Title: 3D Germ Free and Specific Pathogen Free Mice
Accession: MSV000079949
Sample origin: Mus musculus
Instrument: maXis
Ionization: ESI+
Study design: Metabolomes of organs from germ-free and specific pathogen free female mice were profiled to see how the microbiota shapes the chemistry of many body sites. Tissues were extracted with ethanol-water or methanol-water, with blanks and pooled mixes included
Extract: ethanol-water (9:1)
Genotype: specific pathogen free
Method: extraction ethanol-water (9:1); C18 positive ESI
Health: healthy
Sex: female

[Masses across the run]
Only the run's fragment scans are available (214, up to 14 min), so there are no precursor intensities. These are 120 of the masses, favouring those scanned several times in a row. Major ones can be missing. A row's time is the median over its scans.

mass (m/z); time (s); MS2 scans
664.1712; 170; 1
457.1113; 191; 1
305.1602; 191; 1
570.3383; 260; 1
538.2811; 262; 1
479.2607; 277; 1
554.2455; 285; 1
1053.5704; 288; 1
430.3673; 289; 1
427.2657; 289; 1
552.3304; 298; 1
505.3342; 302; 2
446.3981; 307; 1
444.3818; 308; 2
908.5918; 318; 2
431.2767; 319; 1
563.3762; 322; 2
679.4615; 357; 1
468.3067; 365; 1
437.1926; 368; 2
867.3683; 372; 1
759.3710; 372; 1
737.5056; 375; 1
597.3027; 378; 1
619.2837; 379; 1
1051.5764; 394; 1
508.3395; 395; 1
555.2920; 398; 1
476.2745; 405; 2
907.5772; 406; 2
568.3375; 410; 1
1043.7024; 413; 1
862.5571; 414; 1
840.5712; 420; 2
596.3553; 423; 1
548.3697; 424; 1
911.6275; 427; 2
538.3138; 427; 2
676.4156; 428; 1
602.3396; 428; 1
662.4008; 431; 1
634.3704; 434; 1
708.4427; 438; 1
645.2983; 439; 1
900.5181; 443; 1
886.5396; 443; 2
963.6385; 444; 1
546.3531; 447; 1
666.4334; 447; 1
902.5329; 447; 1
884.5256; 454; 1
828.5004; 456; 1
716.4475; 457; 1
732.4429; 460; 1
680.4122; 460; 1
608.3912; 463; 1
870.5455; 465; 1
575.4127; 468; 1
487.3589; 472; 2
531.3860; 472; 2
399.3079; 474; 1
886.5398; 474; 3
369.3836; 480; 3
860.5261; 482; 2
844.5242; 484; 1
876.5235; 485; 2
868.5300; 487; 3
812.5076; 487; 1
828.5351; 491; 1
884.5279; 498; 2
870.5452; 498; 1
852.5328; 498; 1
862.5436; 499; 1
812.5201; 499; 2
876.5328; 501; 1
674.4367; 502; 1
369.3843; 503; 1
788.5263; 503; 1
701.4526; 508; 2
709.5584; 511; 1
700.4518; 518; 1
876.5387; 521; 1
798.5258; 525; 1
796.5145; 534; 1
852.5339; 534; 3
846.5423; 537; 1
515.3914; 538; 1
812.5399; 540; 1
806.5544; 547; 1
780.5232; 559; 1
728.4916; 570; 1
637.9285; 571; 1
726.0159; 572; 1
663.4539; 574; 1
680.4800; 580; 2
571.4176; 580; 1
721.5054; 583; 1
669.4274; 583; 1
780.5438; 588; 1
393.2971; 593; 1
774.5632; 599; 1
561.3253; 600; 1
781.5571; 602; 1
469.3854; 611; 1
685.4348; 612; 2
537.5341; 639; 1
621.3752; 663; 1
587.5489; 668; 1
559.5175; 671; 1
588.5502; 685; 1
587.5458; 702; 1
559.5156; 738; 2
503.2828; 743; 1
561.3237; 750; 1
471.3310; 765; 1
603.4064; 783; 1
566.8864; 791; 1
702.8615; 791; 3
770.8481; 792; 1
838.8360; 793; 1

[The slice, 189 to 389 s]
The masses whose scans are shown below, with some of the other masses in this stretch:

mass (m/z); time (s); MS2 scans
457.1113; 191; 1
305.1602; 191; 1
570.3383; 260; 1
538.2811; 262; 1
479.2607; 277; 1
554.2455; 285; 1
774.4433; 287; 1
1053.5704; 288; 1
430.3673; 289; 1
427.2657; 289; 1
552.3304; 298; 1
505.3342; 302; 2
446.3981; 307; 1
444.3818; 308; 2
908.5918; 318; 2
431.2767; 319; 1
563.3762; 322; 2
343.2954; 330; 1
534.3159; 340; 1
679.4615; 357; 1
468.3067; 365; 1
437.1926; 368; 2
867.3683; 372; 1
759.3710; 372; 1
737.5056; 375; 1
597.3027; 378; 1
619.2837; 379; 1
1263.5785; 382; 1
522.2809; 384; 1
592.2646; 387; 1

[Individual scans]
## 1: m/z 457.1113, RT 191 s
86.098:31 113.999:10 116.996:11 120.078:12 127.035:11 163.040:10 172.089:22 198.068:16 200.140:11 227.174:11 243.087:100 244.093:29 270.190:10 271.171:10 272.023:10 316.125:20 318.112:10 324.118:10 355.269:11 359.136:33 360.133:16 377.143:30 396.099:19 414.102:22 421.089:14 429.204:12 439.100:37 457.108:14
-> Tentatively flavin mononucleotide, Cc1cc2nc3c(O)nc(=O)nc-3n(CC(O)C(O)C(O)COP(=O)(O)O)c2cc1C (C17H21N4O9P, [M+H]+). Likely class: Pteridines and derivatives.
Peak formulas, by exact mass: 457.108: precursor | 439.100: C17H20N4O8P+ loss of H2O | 421.089: C17H18N4O7P+ loss of 2 H2O | 359.136: C17H19N4O5+ loss of H3PO4 | 324.118: C14H18N3O6+ | 200.140: C9H18N3O2+
Candidates for C17H21N4O9P [M+H]+, with the chance of each: flavin mononucleotide, Cc1cc2nc3c(O)nc(=O)nc-3n(CC(O)C(O)C(O)COP(=O)(O)O)c2cc1C (57%) | Cc1ccc2c(nc3c(=O)[nH]c(=O)nc-3n2CC(O)C(O)C(O)COP(=O)(O)O)c1C (10%) | Cc1cc2nc3c(=O)[nH]c(=O)nc-3n(CC(O)C(O)C(CO)OP(=O)(O)O)c2cc1C (10%) | Cc1cc2nc3c(=O)[nH]c(=O)nc-3n(CC(O)C(OP(=O)(O)O)C(O)CO)c2cc1C (9%) | Cc1cc2nc3c(=O)[nH]c(=O)nc-3n(CC(OP(=O)(O)O)C(O)C(O)CO)c2cc1C (5%) | other (9%)

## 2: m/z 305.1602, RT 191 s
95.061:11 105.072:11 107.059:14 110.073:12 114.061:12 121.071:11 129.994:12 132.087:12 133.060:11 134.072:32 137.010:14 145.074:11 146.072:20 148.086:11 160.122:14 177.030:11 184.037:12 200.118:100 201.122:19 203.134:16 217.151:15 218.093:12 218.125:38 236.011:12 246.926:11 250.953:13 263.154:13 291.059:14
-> Best ion formula, uncertain: C15H21N4O3+.
Peak formulas, by exact mass: 218.093: C11H12N3O2+ loss of C4H9NO | 200.118: C12H14N3+ | 177.030: C8H5N2O3+ | 148.086: C8H10N3+ | 146.072: C8H8N3+ | 137.010: C4HN4O2+ | 134.072: C7H8N3+ | 133.060: C4H9N2O3+ | 107.059: C6H7N2+ | 95.061: C5H7N2+

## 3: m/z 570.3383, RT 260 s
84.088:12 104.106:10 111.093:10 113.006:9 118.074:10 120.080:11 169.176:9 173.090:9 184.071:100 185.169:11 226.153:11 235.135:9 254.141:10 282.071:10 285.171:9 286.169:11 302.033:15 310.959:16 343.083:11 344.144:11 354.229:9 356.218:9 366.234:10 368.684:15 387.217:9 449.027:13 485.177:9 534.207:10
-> Small ions: 120.080 C8H10N+, 104.106 C5H14NO+.

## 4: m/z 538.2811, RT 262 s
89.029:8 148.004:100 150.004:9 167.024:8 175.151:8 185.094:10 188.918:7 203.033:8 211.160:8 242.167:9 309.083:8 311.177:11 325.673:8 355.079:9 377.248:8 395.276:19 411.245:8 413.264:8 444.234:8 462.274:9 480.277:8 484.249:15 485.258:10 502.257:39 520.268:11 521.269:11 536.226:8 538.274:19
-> [M+Na]+ of C26H45NO7S; a weak lead is Taurocholic acid, CC(CCC(=O)NCCS(=O)(=O)O)C1CCC2C3C(O)CC4CC(O)CCC4(C)C3CC(O)C12C or something close to it. Likely class: Steroids and steroid derivatives.
Peak formulas, by exact mass: 520.268: C26H43NNaO6S+ loss of H2O | 485.258: C25H41O7S+ loss of CH4NNa | 413.264: C24H38NaO4+ | 377.248: C21H38NaO2S+ | 203.033: C11H7O4+ | 185.094: C11H14NaO+ | 175.151: C10H23S+ | 150.004: C3H4NO6+ | 148.004: C2H7NNaO3S+

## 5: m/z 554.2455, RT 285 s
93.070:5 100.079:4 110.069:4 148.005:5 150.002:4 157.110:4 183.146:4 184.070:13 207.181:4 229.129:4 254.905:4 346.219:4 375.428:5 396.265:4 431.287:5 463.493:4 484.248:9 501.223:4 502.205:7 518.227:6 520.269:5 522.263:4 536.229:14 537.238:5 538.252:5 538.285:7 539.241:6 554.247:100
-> Mass differences fit 2 H2O to 518.227. Small ions: 93.070 C7H9+.

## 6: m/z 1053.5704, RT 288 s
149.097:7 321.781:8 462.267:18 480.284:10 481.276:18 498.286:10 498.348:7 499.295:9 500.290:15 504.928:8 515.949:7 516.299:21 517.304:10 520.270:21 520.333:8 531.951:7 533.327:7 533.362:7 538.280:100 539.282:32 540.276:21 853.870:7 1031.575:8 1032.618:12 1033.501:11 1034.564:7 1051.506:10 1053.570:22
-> Ion formula C52H90N2NaO14S2+; adduct and structure open. Much of the strong signal is not assigned to this ion.

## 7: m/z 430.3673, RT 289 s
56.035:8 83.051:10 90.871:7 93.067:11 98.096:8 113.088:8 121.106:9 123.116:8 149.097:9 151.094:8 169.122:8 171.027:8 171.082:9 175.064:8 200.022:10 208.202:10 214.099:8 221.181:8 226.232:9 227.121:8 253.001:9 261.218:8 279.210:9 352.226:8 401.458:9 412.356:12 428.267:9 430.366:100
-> Best ion formula, uncertain: C28H48NO2+.

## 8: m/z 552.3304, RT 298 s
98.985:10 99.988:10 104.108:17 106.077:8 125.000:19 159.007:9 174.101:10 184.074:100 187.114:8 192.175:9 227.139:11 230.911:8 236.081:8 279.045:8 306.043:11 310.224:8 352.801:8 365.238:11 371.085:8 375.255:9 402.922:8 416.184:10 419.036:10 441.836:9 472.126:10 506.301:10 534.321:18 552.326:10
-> Best ion formula, uncertain: C26H51NO9P+.
Peak formulas, by exact mass: 552.326: precursor | 534.321: C26H49NO8P+ loss of H2O | 375.255: C23H35O4+ | 310.224: C14H32NO6+ | 192.175: C13H22N+ | 125.000: C2H6O4P+ | 104.108: C5H14NO+ | 98.985: H4O4P+

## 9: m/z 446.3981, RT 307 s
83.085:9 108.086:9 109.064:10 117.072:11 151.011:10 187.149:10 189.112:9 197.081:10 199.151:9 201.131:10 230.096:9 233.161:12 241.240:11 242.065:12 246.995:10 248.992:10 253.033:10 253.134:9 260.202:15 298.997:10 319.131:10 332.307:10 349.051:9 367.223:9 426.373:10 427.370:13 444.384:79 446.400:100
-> Best ion formula, uncertain: C29H52NO2+.

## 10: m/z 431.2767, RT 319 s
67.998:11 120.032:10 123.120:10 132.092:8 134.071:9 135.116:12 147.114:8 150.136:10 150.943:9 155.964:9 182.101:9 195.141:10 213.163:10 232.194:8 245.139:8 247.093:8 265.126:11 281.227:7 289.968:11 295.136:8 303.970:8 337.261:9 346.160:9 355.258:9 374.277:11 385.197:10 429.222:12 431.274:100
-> Best ion formula, uncertain: C24H40NaO5+. A better scan would help confirm this.

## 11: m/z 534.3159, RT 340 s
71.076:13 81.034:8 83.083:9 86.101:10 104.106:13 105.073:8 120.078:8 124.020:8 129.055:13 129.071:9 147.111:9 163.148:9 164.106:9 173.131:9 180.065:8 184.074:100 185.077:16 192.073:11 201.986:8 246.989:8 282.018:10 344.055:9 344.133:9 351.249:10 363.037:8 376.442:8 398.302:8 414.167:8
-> Best ion formula, uncertain: C26H49NO8P+. A better scan would help confirm this.
Peak formulas, by exact mass: 398.302: C19H45NO5P+ | 180.065: C9H10NO3+ | 173.131: C13H17+ | 163.148: C12H19+ | 129.055: C6H9O3+ | 104.106: C5H14NO+ | 81.034: C5H5O+

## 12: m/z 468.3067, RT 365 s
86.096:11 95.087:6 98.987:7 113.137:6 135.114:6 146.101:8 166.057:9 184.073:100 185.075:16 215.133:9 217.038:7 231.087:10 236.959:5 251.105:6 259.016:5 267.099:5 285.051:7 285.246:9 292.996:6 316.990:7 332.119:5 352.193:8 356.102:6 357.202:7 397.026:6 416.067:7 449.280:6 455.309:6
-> Best ion formula, uncertain: C22H47NO7P+. Likely class: Glycerophospholipids.
Peak formulas, by exact mass: 357.202: C15H34O7P+ | 267.099: C10H20O6P+ | 251.105: C10H20O5P+ | 86.096: C5H12N+

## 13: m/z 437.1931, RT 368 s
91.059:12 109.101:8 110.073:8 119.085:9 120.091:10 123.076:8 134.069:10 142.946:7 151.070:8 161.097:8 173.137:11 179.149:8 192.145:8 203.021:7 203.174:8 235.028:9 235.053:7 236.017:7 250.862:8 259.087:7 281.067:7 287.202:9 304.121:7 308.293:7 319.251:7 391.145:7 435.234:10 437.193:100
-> Best ion formula, uncertain: C24H30NaO6+. A better scan would help confirm this.

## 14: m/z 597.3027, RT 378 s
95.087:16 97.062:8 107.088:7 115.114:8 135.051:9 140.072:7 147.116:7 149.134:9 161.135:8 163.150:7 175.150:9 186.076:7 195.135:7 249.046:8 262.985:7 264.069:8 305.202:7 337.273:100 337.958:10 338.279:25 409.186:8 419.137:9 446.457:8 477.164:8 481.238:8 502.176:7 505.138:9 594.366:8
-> Likely the lipid LPI 18:2 (C27H49O12P, [M+H]+).
Peak formulas, by exact mass: 481.238: C18H42O12P+ | 337.273: C21H37O3+ | 147.116: C11H15+

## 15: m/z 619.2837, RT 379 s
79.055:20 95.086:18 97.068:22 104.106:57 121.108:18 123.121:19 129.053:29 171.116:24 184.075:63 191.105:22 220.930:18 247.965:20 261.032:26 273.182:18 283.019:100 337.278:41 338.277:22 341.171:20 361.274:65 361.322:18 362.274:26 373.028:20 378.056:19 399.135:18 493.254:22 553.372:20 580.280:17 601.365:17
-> Elutes with scan 14, and together they fit one molecule, C27H49O12P, as [M+H]+ there and [M+Na]+ here. Going by this scan only: Small ions: 104.106 C5H14NO+, 95.086 C7H11+, 79.055 C6H7+.

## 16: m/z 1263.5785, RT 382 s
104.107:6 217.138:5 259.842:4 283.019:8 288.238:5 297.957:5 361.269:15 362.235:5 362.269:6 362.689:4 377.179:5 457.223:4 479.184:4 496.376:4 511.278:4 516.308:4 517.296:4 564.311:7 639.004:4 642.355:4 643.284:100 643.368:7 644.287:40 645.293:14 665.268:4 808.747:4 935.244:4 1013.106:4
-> Best ion formula, uncertain: C58H98NaO24P2+. Another ion of the same compound would help confirm this. Much of the strong signal is not assigned to this ion.

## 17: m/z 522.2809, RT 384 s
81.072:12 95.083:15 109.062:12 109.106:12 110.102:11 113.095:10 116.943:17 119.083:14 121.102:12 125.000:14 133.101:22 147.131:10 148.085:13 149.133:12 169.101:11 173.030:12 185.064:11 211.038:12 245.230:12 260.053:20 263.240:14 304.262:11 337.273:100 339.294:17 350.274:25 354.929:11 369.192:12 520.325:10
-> Tentatively the lipid LPS 18:2 (C24H44NO9P, [M+H]+).
Peak formulas, by exact mass: 337.273: C21H37O3+ | 304.262: C20H34NO+ | 260.053: C6H15NO8P+ | 211.038: C13H7O3+ | 169.101: C13H13+ | 133.101: C10H13+ | 125.000: C2H6O4P+ | 121.102: C9H13+

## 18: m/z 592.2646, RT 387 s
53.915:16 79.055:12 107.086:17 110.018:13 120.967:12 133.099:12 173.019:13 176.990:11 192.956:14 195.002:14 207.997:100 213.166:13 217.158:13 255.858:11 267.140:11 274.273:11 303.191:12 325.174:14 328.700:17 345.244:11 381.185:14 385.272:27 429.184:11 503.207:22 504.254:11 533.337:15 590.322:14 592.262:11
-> Tentatively the lipid LPS 22:6 (C28H44NO9P, [M+Na]+). A better scan would help confirm this.
Peak formulas, by exact mass: 592.262: precursor | 345.244: C22H33O3+ | 303.191: C17H28NaO3+ | 274.273: C16H36NO2+ | 217.158: C15H21O+ | 195.002: C3H9NaO6P+ | 107.086: C8H11+ | 79.055: C6H7+

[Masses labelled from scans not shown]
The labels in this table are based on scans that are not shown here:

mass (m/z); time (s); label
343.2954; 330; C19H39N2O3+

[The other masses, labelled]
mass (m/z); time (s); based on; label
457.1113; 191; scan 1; tentatively flavin mononucleotide, C17H21N4O9P [M+H]+
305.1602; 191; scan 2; tentatively C15H21N4O3+
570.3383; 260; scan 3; not assigned
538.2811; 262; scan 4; tentatively Taurocholic acid or an isomer, C26H45NO7S [M+Na]+
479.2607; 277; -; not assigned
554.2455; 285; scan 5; not assigned
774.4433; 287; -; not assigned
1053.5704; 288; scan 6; probably C52H90N2NaO14S2+ (the spectrum may be mixed)
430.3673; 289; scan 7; tentatively C28H48NO2+
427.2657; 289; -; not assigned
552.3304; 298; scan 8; tentatively C26H51NO9P+
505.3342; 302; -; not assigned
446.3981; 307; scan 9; tentatively C29H52NO2+
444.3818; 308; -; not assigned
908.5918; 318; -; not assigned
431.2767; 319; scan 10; tentatively C24H40NaO5+
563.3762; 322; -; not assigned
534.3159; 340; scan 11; tentatively C26H49NO8P+
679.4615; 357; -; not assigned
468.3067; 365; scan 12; tentatively C22H47NO7P+
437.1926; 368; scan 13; tentatively C24H30NaO6+
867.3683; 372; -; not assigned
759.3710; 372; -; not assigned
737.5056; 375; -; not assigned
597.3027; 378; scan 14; likely LPI 18:2, C27H49O12P [M+H]+
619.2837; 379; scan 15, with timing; probably [M+Na]+ of the molecule that gives 597.3027 (likely LPI 18:2)
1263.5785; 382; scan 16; tentatively C58H98NaO24P2+ (the spectrum may be mixed)
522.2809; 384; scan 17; tentatively LPS 18:2, C24H44NO9P [M+H]+
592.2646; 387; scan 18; tentatively LPS 22:6, C28H44NO9P [M+Na]+

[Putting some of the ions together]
- At 378 s, 2 masses probably come from one molecule, likely LPI 18:2 (C27H49O12P): 597.3027 [M+H]+ and 619.2837 [M+Na]+.